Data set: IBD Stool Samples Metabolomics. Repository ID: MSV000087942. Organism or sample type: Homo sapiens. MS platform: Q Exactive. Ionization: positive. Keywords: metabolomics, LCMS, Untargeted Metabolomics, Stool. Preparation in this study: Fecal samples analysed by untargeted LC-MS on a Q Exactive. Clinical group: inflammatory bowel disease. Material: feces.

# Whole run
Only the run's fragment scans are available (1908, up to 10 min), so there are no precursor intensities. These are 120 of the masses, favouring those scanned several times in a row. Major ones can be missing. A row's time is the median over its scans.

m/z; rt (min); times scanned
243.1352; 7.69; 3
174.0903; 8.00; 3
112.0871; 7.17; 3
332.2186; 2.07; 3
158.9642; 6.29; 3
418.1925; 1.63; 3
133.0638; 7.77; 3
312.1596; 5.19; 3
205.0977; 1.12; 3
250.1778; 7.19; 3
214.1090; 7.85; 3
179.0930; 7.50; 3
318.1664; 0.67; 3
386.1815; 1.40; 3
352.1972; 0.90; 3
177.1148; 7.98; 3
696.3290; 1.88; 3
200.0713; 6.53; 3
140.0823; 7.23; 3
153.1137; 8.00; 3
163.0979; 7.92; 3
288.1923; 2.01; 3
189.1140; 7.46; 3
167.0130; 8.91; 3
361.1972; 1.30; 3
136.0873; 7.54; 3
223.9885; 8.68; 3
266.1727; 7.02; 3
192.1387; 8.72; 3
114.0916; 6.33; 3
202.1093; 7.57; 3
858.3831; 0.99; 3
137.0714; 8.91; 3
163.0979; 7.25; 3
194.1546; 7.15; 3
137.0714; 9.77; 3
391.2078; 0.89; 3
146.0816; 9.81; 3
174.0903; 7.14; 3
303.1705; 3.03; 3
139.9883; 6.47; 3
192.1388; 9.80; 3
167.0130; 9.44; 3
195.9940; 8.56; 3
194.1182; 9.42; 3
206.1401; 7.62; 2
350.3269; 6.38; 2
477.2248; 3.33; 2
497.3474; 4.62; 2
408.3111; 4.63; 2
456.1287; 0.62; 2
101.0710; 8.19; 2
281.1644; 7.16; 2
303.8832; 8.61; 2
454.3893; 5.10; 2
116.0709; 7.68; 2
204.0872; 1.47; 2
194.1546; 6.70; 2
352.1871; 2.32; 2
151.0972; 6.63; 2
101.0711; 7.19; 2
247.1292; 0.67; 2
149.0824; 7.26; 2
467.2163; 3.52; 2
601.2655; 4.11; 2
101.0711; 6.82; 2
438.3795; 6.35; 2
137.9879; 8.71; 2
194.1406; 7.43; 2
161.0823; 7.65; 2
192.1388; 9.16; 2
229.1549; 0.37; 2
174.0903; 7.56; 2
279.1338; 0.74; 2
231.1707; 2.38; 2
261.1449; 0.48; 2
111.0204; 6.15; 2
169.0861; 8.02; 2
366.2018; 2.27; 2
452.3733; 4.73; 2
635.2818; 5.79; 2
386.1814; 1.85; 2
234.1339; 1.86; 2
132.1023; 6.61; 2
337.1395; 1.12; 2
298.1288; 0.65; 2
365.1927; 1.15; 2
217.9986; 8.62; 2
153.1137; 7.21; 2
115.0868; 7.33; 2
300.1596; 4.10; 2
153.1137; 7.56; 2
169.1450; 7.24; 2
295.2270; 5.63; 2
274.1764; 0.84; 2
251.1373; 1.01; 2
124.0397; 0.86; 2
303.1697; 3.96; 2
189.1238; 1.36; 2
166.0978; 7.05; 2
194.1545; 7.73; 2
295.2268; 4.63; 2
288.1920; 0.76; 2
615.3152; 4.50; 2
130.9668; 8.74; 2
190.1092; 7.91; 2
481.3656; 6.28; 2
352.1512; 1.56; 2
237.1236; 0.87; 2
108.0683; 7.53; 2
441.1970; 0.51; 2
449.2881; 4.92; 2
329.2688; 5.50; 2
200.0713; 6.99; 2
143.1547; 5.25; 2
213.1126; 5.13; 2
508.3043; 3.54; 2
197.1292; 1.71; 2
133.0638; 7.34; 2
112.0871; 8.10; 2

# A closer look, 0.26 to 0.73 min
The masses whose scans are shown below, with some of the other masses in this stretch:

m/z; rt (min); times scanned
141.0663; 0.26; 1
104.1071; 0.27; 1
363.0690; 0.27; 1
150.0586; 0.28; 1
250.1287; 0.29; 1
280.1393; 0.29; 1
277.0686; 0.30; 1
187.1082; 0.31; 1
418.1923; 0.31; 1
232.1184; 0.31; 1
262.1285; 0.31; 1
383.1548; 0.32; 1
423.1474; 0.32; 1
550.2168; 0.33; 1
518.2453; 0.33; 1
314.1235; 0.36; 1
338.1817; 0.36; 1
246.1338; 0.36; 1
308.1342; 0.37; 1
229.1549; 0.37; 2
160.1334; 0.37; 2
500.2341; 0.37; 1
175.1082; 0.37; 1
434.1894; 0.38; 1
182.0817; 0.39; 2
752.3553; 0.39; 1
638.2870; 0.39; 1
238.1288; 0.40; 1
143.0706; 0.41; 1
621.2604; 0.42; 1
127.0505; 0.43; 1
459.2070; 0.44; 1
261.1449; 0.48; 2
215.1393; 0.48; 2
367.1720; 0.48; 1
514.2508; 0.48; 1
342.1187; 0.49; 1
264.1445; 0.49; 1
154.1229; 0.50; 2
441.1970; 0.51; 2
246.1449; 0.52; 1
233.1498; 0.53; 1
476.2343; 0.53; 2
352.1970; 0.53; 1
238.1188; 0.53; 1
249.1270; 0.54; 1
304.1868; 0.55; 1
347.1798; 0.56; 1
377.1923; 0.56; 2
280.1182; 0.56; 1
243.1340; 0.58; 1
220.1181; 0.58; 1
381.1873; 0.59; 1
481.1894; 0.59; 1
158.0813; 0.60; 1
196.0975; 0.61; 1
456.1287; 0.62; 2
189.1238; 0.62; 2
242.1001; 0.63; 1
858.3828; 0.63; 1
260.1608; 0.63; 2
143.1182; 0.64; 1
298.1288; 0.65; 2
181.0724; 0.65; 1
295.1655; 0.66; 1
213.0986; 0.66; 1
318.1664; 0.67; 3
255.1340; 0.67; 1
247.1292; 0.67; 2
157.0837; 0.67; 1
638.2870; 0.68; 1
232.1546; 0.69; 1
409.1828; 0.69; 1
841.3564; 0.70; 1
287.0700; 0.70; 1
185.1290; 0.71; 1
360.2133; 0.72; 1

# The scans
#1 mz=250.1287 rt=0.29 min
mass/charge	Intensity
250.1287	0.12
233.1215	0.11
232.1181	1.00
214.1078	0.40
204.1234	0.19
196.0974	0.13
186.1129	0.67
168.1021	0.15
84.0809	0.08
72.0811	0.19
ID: C10H20NO6+; most likely C10H19NO6 as [M+H]+. No structure assigned. Confidence 0.93.
Structure candidates for C10H19NO6 [M+H]+, most likely first: CC(C)C(NCC1(O)OCC(O)C1O)C(=O)O (in silico) (0.12) | CC(C)C(NCC(=O)C(O)C(O)CO)C(=O)O (0.08) | other (0.80)
Peaks: 250.1287 = C10H20NO6+ (precursor) | 232.1181 = C10H18NO5+ loss of H2O | 214.1078 = C10H16NO4+ loss of 2 H2O | 204.1234 = C9H18NO4+ loss of CH2O2 | 196.0974 = C10H14NO3+ loss of 3 H2O | 186.1129 = C9H16NO3+ loss of CH2O2 + H2O | 168.1021 = C9H14NO2+ | 84.0809 = C5H10N+ | 72.0811 = C4H10N+

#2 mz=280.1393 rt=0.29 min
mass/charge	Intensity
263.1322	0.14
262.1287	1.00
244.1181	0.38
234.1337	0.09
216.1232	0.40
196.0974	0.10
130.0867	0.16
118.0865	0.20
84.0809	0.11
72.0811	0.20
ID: Level 3: related to the [M+H]+ ion of a known compound, CC(C)(C)C(N)C(=O)OCC(=O)C(O)C(O)C(O)CO, with -CH2 (-14.0157 Da). So [M+H]+ of C11H21NO7. The link is tentative.
Peaks: 262.1287 = C11H20NO6+ loss of H2O | 244.1181 = C11H18NO5+ loss of 2 H2O | 234.1337 = C10H20NO5+ loss of CH2O2 | 216.1232 = C10H18NO4+ loss of CH2O2 + H2O | 196.0974 = C10H14NO3+ | 130.0867 = C6H12NO2+ | 118.0865 = C5H12NO2+ | 84.0809 = C5H10N+ | 72.0811 = C4H10N+

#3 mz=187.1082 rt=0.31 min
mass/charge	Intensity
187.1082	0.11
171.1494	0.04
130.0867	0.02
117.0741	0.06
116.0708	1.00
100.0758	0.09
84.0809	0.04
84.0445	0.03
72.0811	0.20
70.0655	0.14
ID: C8H15N2O3+; most likely C8H14N2O3 as [M+H]+. No structure assigned. Confidence 0.98. Class: Carboxylic acids and derivatives.
Structure candidates for C8H14N2O3 [M+H]+, most likely first: Alanyl-proline, CC(N)C(=O)N1CCCC1C(=O)O (0.47) | 1-[2-(methylamino)acetyl]pyrrolidine-2-carboxylic acid, CNCC(=O)N1CCCC1C(=O)O (0.04) | other (0.49)
Peaks: 187.1082 = C8H15N2O3+ (precursor) | 116.0708 = C5H10NO2+ loss of C3H5NO | 100.0758 = C5H10NO+ loss of C3H5NO2 | 72.0811 = C4H10N+ | 70.0655 = C4H8N+

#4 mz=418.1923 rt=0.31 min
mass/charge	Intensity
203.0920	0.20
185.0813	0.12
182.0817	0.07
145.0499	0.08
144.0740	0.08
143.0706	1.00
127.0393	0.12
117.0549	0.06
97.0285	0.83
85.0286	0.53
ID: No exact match. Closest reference: Palatinose, OCC1OC(OCC2OC(O)(CO)C(O)C2O)C(O)C(O)C1O ([M+NH4]+ 360.1500), shifted by +58.0419 (+C3H6O). So [M+NH4]+ of C15H28O12. The link is tentative.
Peaks: 203.0920 = C9H15O5+ | 185.0813 = C9H13O4+ | 145.0499 = C6H9O4+ | 143.0706 = C7H11O3+ | 127.0393 = C6H7O3+ | 97.0285 = C5H5O2+ | 85.0286 = C4H5O2+

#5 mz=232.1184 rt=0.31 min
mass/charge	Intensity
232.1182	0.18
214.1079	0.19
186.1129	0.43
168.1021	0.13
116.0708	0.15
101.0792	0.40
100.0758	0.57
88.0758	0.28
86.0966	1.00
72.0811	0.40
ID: Comes out with scan 1, and together they fit one molecule, C10H19NO6, as [M+H]+ there and [M+H-H2O]+ here. That would make the ion C10H18NO5+.
Peaks: 232.1182 = C10H18NO5+ (precursor) | 214.1079 = C10H16NO4+ loss of H2O | 186.1129 = C9H16NO3+ loss of CH2O2 | 168.1021 = C9H14NO2+ loss of CH2O2 + H2O | 116.0708 = C5H10NO2+ | 100.0758 = C5H10NO+ | 88.0758 = C4H10NO+ | 86.0966 = C5H12N+ | 72.0811 = C4H10N+

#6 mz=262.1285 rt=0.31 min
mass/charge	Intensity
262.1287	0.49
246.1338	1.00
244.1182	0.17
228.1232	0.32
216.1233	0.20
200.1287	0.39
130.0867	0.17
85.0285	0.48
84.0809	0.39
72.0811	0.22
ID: Elutes with scan 2, and the two masses fit one molecule, C11H21NO7, as [M+H]+ there and [M+H-H2O]+ here. From this scan alone: [M+H]+ of CAR 4:1;O2, C11H19NO6 (rule-based lipid annotation).
Peaks: 262.1287 = C11H20NO6+ (precursor) | 244.1182 = C11H18NO5+ loss of H2O | 216.1233 = C10H18NO4+ loss of CH2O2 | 200.1287 = C10H18NO3+ loss of CH2O3 | 130.0867 = C6H12NO2+ | 85.0285 = C4H5O2+ | 84.0809 = C5H10N+ | 72.0811 = C4H10N+

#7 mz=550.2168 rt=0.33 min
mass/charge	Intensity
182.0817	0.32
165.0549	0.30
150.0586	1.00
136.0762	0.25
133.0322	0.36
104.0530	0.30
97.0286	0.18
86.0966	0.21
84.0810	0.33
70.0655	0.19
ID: By mass alone: 136.0762 C8H10NO+, 97.0286 C5H5O2+, 86.0966 C5H12N+, 84.0810 C5H10N+, 70.0655 C4H8N+. Often a marker: 136.0762 (tyrosine immonium), 86.0966 (leucine or isoleucine immonium), 84.0810 (lysine or pipecolate immonium); isomers are possible.

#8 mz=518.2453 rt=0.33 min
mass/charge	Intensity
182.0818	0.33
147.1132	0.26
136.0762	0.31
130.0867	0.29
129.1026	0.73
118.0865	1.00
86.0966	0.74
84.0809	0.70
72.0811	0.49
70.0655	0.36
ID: Best ion formula, uncertain: C20H40NO14+. This ion alone may not settle the call. Confidence 0.83.
Peaks: 182.0818 = C9H12NO3+ | 136.0762 = C8H10NO+ | 130.0867 = C6H12NO2+ | 118.0865 = C5H12NO2+ | 86.0966 = C5H12N+ | 84.0809 = C5H10N+ | 72.0811 = C4H10N+ | 70.0655 = C4H8N+

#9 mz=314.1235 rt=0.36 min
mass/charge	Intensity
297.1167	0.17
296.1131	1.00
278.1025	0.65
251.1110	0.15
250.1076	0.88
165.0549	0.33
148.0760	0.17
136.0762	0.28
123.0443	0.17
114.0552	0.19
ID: C14H20NO7+; most likely C14H19NO7 as [M+H]+. No structure assigned. Confidence 1.00. Class: Carboxylic acids and derivatives.
Structure candidates for C14H19NO7 [M+H]+, most likely first: O=C(O)C(Cc1ccc(O)cc1)NCC1(O)OCC(O)C1O (in silico) (0.13) | O=C(O)C(Cc1ccc(O)cc1)NCC(=O)C(O)C(O)CO (in silico) (0.06) | other (0.81)
Peaks: 296.1131 = C14H18NO6+ loss of H2O | 278.1025 = C14H16NO5+ loss of 2 H2O | 250.1076 = C13H16NO4+ loss of CH2O2 + H2O | 165.0549 = C9H9O3+ | 148.0760 = C9H10NO+ | 136.0762 = C8H10NO+ | 123.0443 = C7H7O2+ | 114.0552 = C5H8NO2+

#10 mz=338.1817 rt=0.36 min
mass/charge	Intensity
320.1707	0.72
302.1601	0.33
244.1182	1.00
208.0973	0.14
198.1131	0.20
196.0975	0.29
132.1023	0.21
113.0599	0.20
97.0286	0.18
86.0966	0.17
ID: C14H28NO8+; most likely C14H27NO8 as [M+H]+. No structure assigned. Confidence 0.97.
Peaks: 320.1707 = C14H26NO7+ loss of H2O | 302.1601 = C14H24NO6+ loss of 2 H2O | 244.1182 = C11H18NO5+ | 208.0973 = C11H14NO3+ | 132.1023 = C6H14NO2+ | 113.0599 = C6H9O2+ | 97.0286 = C5H5O2+ | 86.0966 = C5H12N+

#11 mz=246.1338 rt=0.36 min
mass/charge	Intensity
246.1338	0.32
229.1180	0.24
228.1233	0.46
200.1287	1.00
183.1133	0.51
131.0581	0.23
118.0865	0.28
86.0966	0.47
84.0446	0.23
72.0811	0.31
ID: Composition C11H20NO5+; not identified further. Confidence 0.95. Class: Carboxylic acids and derivatives.
Peaks: 246.1338 = C11H20NO5+ (precursor) | 228.1233 = C11H18NO4+ loss of H2O | 200.1287 = C10H18NO3+ loss of CH2O2 | 118.0865 = C5H12NO2+ | 86.0966 = C5H12N+ | 84.0446 = C4H6NO+ | 72.0811 = C4H10N+

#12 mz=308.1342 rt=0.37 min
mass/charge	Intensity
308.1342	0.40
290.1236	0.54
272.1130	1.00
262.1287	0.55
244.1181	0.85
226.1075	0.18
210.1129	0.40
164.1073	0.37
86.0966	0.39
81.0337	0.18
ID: C12H22NO8+; most likely C12H21NO8 as [M+H]+. No structure assigned. Confidence 0.99. Class: Carboxylic acids and derivatives.
Structure candidates for C12H21NO8 [M+H]+, most likely first: CC(C)CC(NC(=O)C1OC(O)C(O)C(O)C1O)C(=O)O (in silico) (0.14) | CCC(C)C(NC(=O)C1OC(O)C(O)C(O)C1O)C(=O)O (in silico) (0.03) | other (0.83)
Peaks: 308.1342 = C12H22NO8+ (precursor) | 290.1236 = C12H20NO7+ loss of H2O | 272.1130 = C12H18NO6+ loss of 2 H2O | 262.1287 = C11H20NO6+ loss of CH2O2 | 244.1181 = C11H18NO5+ loss of CH2O2 + H2O | 226.1075 = C11H16NO4+ | 210.1129 = C11H16NO3+ | 164.1073 = C10H14NO+ | 86.0966 = C5H12N+ | 81.0337 = C5H5O+

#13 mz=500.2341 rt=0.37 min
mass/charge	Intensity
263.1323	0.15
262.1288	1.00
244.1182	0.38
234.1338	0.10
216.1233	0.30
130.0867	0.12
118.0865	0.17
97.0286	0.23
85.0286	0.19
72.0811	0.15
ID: Composition C20H38NO13+; not identified further. Confidence 0.97.
Peaks: 262.1288 = C11H20NO6+ | 244.1182 = C11H18NO5+ | 234.1338 = C10H20NO5+ | 216.1233 = C10H18NO4+ | 130.0867 = C6H12NO2+ | 118.0865 = C5H12NO2+ | 97.0286 = C5H5O2+ | 85.0286 = C4H5O2+ | 72.0811 = C4H10N+

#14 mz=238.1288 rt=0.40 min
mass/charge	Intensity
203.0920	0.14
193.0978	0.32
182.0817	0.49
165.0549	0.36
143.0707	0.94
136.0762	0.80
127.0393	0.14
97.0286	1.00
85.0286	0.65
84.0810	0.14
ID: Composition C9H20NO6+; not identified further. Confidence 0.95.
Peaks: 203.0920 = C9H15O5+ loss of H2O + NH3 | 143.0707 = C7H11O3+ | 127.0393 = C6H7O3+ | 97.0286 = C5H5O2+ | 85.0286 = C4H5O2+

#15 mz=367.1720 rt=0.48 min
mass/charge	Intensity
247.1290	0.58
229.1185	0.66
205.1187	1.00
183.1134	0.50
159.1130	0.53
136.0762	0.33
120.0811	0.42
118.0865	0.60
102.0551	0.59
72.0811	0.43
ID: C14H27N2O9+; most likely C14H26N2O9 as [M+H]+. No structure assigned. Confidence 0.77.
Peaks: 247.1290 = C10H19N2O5+ | 229.1185 = C10H17N2O4+ | 205.1187 = C8H17N2O4+ | 183.1134 = C9H15N2O2+ | 159.1130 = C7H15N2O2+ | 136.0762 = C8H10NO+ | 120.0811 = C8H10N+ | 118.0865 = C5H12NO2+ | 102.0551 = C4H8NO2+ | 72.0811 = C4H10N+

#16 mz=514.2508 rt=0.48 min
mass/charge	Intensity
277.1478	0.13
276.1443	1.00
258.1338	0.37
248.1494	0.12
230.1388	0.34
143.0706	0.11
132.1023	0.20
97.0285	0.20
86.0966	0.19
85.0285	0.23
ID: Candidate ion formulas, none certain: C21H40NO13+ 0.87. Assuming C21H40NO13+: fragments: 276.1443 C12H22NO6+, 258.1338 C12H20NO5+, 248.1494 C11H22NO5+, 230.1388 C11H20NO4+, 143.0706 C7H11O3+, 132.1023 C6H14NO2+, 97.0285 C5H5O2+, 86.0966 C5H12N+, 85.0285 C4H5O2+.

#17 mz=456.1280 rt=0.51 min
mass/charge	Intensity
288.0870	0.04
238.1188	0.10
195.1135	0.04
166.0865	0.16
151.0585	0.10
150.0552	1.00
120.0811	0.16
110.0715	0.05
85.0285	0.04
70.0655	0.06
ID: By mass alone: 120.0811 C8H10N+, 70.0655 C4H8N+. Often a marker: 120.0811 (phenylalanine immonium); isomers are possible.

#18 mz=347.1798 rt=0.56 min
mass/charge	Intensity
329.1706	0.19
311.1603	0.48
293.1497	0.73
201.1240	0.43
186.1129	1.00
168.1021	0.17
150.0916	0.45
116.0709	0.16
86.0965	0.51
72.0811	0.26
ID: C15H27N2O7+; most likely C15H26N2O7 as [M+H]+. No structure assigned. Confidence 0.74. Class: Carboxylic acids and derivatives.
Peaks: 329.1706 = C15H25N2O6+ loss of H2O | 311.1603 = C15H23N2O5+ loss of 2 H2O | 293.1497 = C15H21N2O4+ loss of 3 H2O | 201.1240 = C9H17N2O3+ | 186.1129 = C9H16NO3+ | 168.1021 = C9H14NO2+ | 150.0916 = C9H12NO+ | 116.0709 = C5H10NO2+ | 86.0965 = C5H12N+ | 72.0811 = C4H10N+

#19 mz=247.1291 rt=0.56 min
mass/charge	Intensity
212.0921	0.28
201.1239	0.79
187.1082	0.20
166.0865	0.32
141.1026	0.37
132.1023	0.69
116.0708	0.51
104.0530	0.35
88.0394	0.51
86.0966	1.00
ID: [M+H]+ of C10H18N2O5; a weak lead is Asp-Ile, CCC(C)C(NC(=O)C(N)CC(=O)O)C(=O)O or something close to it. Confidence 0.63. Class: Carboxylic acids and derivatives.
Peaks: 212.0921 = C10H14NO4+ loss of H2O + NH3 | 201.1239 = C9H17N2O3+ loss of CH2O2 | 187.1082 = C8H15N2O3+ loss of C2H4O2 | 166.0865 = C9H12NO2+ | 141.1026 = C7H13N2O+ | 132.1023 = C6H14NO2+ | 116.0708 = C5H10NO2+ | 88.0394 = C3H6NO2+ | 86.0966 = C5H12N+

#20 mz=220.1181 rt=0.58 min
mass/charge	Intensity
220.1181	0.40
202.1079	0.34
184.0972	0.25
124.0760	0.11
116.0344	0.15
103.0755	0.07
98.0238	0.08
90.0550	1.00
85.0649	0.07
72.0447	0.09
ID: Putatively pantothenic acid (C9H17NO5, [M+H]+): CC(C)(CO)C(O)C(=O)NCCC(=O)O Stereochemistry is not determined. Class: Organooxygen compounds.
Peaks: 220.1181 = C9H18NO5+ (precursor) | 202.1079 = C9H16NO4+ loss of H2O | 184.0972 = C9H14NO3+ loss of 2 H2O | 124.0760 = C7H10NO+ | 116.0344 = C4H6NO3+ (*C(=O)NCCC(=O)O) | 103.0755 = C5H11O2+ (*C(O)C(C)(C)CO) | 98.0238 = C4H4NO2+ | 90.0550 = C3H8NO2+ | 85.0649 = C5H9O+ | 72.0447 = C3H6NO+

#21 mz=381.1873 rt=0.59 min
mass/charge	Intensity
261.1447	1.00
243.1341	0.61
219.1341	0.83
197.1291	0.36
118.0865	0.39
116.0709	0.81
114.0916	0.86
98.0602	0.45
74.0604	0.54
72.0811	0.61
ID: C15H29N2O9+; most likely C15H28N2O9 as [M+H]+. No structure assigned. Confidence 0.84.
Peaks: 261.1447 = C11H21N2O5+ | 243.1341 = C11H19N2O4+ | 219.1341 = C9H19N2O4+ | 197.1291 = C10H17N2O2+ | 118.0865 = C5H12NO2+ | 116.0709 = C5H10NO2+ | 114.0916 = C6H12NO+ | 98.0602 = C5H8NO+ | 74.0604 = C3H8NO+ | 72.0811 = C4H10N+

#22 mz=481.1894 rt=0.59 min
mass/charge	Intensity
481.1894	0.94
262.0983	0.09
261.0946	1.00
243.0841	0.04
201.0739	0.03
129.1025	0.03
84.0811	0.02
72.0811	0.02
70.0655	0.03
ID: Best ion formula, uncertain: C18H34NaO13+. A better scan would help confirm this. Confidence 0.70.
Peaks: 481.1894 = C18H34NaO13+ (precursor) | 261.0946 = C9H18NaO7+

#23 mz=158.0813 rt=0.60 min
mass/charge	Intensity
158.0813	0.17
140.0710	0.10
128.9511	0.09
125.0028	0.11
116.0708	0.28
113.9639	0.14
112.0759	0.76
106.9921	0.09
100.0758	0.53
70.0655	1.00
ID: [M+H]+ of C7H11NO3, probably N-acetylproline, CC(=O)N1CCCC1C(=O)O. Confidence 0.72.
Structure candidates for C7H11NO3 [M+H]+, most likely first: N-acetylproline, CC(=O)N1CCCC1C(=O)O (0.72) | other (0.28)
Peaks: 158.0813 = C7H12NO3+ (precursor) | 140.0710 = C7H10NO2+ loss of H2O | 116.0708 = C5H10NO2+ loss of C2H2O | 112.0759 = C6H10NO+ loss of CH2O2 | 100.0758 = C5H10NO+ loss of C2H2O2 | 70.0655 = C4H8N+ pyrrolinium (proline/pyrrolidine immonium)

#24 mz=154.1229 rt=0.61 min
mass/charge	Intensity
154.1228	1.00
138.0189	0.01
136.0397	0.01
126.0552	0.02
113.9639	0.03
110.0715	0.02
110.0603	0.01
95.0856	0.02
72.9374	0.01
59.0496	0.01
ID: Best ion formula, uncertain: C9H16NO+.

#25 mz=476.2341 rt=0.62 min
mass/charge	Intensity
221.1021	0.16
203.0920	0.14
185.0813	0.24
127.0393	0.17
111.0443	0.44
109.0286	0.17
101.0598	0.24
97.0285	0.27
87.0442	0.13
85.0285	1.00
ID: C18H38NO13+; most likely C18H34O13 as [M+NH4]+. No structure assigned. A better scan would help confirm this. Confidence 0.74.
Peaks: 221.1021 = C9H17O6+ | 203.0920 = C9H15O5+ | 185.0813 = C9H13O4+ | 127.0393 = C6H7O3+ | 111.0443 = C6H7O2+ | 109.0286 = C6H5O2+ | 101.0598 = C5H9O2+ | 97.0285 = C5H5O2+ | 87.0442 = C4H7O2+ | 85.0285 = C4H5O2+

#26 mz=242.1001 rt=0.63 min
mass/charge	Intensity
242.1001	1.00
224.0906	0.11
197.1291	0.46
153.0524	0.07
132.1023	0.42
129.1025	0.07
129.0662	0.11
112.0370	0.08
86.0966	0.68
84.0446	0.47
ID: Comes out with scan 20, and the two masses fit one molecule, C9H17NO5, as [M+H]+ there and [M+Na]+ here. Tentatively pantothenic acid, CC(C)(CO)C(O)C(=O)NCCC(=O)O (C9H17NO5, [M+Na]+). Confidence 0.59.
Structure candidates for C9H17NO5 [M+Na]+, most likely first: pantothenic acid, CC(C)(CO)C(O)C(=O)NCCC(=O)O (0.59) | other (0.41)
Peaks: 242.1001 = C9H17NNaO5+ (precursor) | 224.0906 = C9H15NNaO4+ loss of H2O | 153.0524 = C6H10NaO3+ loss of C3H7NO2 | 132.1023 = C6H14NO2+ | 112.0370 = C3H7NNaO2+ | 86.0966 = C5H12N+ | 84.0446 = C4H6NO+

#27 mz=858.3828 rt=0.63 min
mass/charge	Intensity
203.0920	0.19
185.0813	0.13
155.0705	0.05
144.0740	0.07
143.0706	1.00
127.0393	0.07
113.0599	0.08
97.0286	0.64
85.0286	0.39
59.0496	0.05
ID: Best ion formula, uncertain: C33H64NO24+. Confidence 0.58.
Peaks: 203.0920 = C9H15O5+ | 185.0813 = C9H13O4+ | 155.0705 = C8H11O3+ | 143.0706 = C7H11O3+ | 127.0393 = C6H7O3+ | 113.0599 = C6H9O2+ | 97.0286 = C5H5O2+ | 85.0286 = C4H5O2+ | 59.0496 = C3H7O+

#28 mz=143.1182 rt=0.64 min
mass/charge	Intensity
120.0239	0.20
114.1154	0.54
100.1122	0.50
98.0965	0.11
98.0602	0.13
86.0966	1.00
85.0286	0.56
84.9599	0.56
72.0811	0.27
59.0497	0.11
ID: Composition C7H15N2O+; not identified further. A better scan would help confirm this. Confidence 0.90.
Peaks: 100.1122 = C6H14N+ loss of HNCO | 98.0965 = C6H12N+ loss of CH3NO | 98.0602 = C5H8NO+ loss of C2H7N | 86.0966 = C5H12N+ loss of C2H3NO | 72.0811 = C4H10N+ loss of C3H5NO | 59.0497 = C3H7O+ loss of C4H8N2

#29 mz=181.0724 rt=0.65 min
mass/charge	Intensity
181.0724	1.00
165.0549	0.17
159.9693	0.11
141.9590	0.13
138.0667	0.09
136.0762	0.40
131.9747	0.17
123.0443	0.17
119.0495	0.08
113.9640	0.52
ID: Composition C7H9N4O2+; not identified further.

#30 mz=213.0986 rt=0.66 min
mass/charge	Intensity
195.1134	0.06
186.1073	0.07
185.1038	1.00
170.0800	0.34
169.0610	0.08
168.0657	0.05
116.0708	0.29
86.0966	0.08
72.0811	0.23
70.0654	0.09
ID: Tentatively CN(C=O)c1c(N)n(C)c(=O)n(C)c1=O (C8H12N4O3, [M+H]+). Confidence 0.52.
Structure candidates for C8H12N4O3 [M+H]+, most likely first: CN(C=O)c1c(N)n(C)c(=O)n(C)c1=O (0.52) | other (0.48)
Peaks: 185.1038 = C7H13N4O2+ loss of CO | 170.0800 = C6H10N4O2+• | 169.0610 = C7H9N2O3+ loss of CH4N2 | 116.0708 = C5H10NO2+ loss of C3H3N3O | 86.0966 = C5H12N+ | 72.0811 = C4H10N+ | 70.0654 = C4H8N+

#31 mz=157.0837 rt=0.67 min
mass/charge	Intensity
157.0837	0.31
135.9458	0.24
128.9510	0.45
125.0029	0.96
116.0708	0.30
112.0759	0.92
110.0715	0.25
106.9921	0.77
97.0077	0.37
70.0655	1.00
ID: By mass alone: 116.0708 C5H10NO2+, 112.0759 C6H10NO+, 110.0715 C5H8N3+. Often a marker: 110.0715 (histidine immonium); isomers are possible.

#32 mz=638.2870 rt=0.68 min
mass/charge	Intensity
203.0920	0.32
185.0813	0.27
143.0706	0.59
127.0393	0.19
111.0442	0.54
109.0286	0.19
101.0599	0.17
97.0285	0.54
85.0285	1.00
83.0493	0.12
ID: C24H48NO18+; most likely C24H44O18 as [M+NH4]+. No structure assigned. Confidence 0.86.
Peaks: 203.0920 = C9H15O5+ | 185.0813 = C9H13O4+ | 143.0706 = C7H11O3+ | 127.0393 = C6H7O3+ | 111.0442 = C6H7O2+ | 109.0286 = C6H5O2+ | 101.0599 = C5H9O2+ | 97.0285 = C5H5O2+ | 85.0285 = C4H5O2+ | 83.0493 = C5H7O+

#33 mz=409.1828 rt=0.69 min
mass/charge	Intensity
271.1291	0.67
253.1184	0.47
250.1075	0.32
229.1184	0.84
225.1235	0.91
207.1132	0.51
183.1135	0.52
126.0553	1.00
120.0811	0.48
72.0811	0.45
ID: C16H29N2O10+; most likely C16H28N2O10 as [M+H]+. No structure assigned. Confidence 0.78.
Peaks: 271.1291 = C12H19N2O5+ | 250.1075 = C13H16NO4+ | 229.1184 = C10H17N2O4+ | 225.1235 = C11H17N2O3+ | 207.1132 = C11H15N2O2+ | 183.1135 = C9H15N2O2+ | 126.0553 = C6H8NO2+ | 120.0811 = C8H10N+ | 72.0811 = C4H10N+

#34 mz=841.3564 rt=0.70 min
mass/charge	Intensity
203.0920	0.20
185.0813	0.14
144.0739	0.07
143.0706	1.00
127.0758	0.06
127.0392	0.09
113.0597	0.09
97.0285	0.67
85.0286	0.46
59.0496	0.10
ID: By mass alone: 143.0706 C7H11O3+, 127.0758 C7H11O2+, 127.0392 C6H7O3+, 113.0597 C6H9O2+, 97.0285 C5H5O2+, 85.0286 C4H5O2+, 59.0496 C3H7O+.

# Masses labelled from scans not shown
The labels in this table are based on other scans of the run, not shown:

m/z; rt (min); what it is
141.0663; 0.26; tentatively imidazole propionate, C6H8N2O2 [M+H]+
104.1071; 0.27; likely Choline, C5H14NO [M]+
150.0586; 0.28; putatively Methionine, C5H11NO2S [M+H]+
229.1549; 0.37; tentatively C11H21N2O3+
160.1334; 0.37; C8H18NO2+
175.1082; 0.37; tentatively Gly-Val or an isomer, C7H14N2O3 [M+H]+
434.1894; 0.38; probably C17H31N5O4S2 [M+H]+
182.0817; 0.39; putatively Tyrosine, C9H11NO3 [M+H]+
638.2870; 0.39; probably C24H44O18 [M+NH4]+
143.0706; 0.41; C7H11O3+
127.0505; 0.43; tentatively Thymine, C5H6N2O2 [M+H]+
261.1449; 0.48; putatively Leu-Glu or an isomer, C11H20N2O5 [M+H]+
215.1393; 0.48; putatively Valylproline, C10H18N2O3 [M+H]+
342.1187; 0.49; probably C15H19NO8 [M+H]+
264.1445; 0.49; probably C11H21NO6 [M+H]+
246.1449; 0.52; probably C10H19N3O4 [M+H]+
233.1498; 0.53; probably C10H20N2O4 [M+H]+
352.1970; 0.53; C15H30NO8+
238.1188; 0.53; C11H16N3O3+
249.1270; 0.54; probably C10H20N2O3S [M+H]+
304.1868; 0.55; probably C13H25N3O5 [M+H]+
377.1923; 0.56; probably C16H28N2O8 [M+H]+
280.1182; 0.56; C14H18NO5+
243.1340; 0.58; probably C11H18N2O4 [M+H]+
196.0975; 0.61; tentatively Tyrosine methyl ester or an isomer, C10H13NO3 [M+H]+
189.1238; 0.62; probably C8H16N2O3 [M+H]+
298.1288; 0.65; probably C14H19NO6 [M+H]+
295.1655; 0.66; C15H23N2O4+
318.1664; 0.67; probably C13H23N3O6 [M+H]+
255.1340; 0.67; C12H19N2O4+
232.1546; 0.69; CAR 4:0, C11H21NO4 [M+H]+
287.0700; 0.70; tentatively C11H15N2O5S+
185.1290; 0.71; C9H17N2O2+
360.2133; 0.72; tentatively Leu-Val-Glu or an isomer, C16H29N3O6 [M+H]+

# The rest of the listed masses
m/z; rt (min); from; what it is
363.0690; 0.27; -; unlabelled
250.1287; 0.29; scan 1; probably C10H19NO6 [M+H]+
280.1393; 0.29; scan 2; probably C11H21NO7 [M+H]+
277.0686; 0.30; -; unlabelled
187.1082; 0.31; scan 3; probably C8H14N2O3 [M+H]+
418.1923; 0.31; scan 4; probably C15H28O12 [M+NH4]+
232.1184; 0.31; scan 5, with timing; probably [M+H-H2O]+ of the molecule that gives 250.1287 (C10H19NO6)
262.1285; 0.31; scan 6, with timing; CAR 4:1;O2, C11H19NO6 [M+H]+, though it may just be [M+H-H2O]+ of the molecule that gives 280.1393 (C11H21NO7)
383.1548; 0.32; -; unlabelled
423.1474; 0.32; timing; probably [M+Na]+ of the molecule that gives 418.1923 (C15H28O12)
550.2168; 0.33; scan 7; unlabelled
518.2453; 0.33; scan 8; tentatively C20H40NO14+
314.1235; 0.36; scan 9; probably C14H19NO7 [M+H]+
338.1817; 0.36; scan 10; probably C14H27NO8 [M+H]+
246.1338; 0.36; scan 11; C11H20NO5+
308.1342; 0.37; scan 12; probably C12H21NO8 [M+H]+
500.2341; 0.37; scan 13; C20H38NO13+
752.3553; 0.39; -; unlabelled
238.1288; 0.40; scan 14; C9H20NO6+
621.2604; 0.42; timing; probably [M+H]+ of the molecule that gives 638.2870 (C24H44O18)
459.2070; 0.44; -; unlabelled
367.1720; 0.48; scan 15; probably C14H26N2O9 [M+H]+
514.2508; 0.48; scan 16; unlabelled
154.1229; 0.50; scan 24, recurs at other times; tentatively C9H16NO+ (perhaps background, or a peak's tail)
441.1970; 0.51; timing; probably [M+H-H2O]+ of the molecule that gives 476.2343 (C18H34O13)
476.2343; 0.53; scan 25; probably C18H34O13 [M+NH4]+
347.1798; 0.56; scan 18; probably C15H26N2O7 [M+H]+
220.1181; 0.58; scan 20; putatively pantothenic acid, C9H17NO5 [M+H]+
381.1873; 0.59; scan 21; probably C15H28N2O9 [M+H]+
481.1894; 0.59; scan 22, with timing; probably [M+Na]+ of the molecule that gives 476.2343 (C18H34O13)
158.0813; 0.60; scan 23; likely N-acetylproline, C7H11NO3 [M+H]+
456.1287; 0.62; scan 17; unlabelled
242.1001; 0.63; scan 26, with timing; probably [M+Na]+ of the molecule that gives 220.1181 (putatively pantothenic acid)
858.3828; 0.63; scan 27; tentatively C33H64NO24+
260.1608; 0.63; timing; probably [M+NH4]+ of the molecule that gives 243.1340 (C11H18N2O4)
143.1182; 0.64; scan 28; probably C7H15N2O+
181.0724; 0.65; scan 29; probably C7H9N4O2+
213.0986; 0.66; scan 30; tentatively CN(C=O)c1c(N)n(C)c(=O)n(C)c1=O, C8H12N4O3 [M+H]+
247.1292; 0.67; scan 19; tentatively Asp-Ile or an isomer, C10H18N2O5 [M+H]+
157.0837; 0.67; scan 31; unlabelled
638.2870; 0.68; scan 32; probably C24H44O18 [M+NH4]+
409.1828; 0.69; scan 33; probably C16H28N2O10 [M+H]+
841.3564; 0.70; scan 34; unlabelled

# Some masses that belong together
- At 0.29 min, 2 masses probably come from one molecule, C10H19NO6: 250.1287 [M+H]+ and 232.1184 [M+H-H2O]+.
- At 0.31 min, 2 masses probably come from one molecule, C15H28O12: 418.1923 [M+NH4]+ and 423.1474 [M+Na]+.
- At 0.39 min, 2 masses probably come from one molecule, C24H44O18: 638.2870 [M+NH4]+ and 621.2604 [M+H]+.
- At 0.53 min, 3 masses probably come from one molecule, C18H34O13: 476.2343 [M+NH4]+, 481.1894 [M+Na]+ and 441.1970 [M+H-H2O]+.
- At 0.58 min, 2 masses probably come from one molecule, C11H18N2O4: 243.1340 [M+H]+ and 260.1608 [M+NH4]+.
- At 0.58 min, 2 masses probably come from one molecule, putatively pantothenic acid (C9H17NO5): 220.1181 [M+H]+ and 242.1001 [M+Na]+.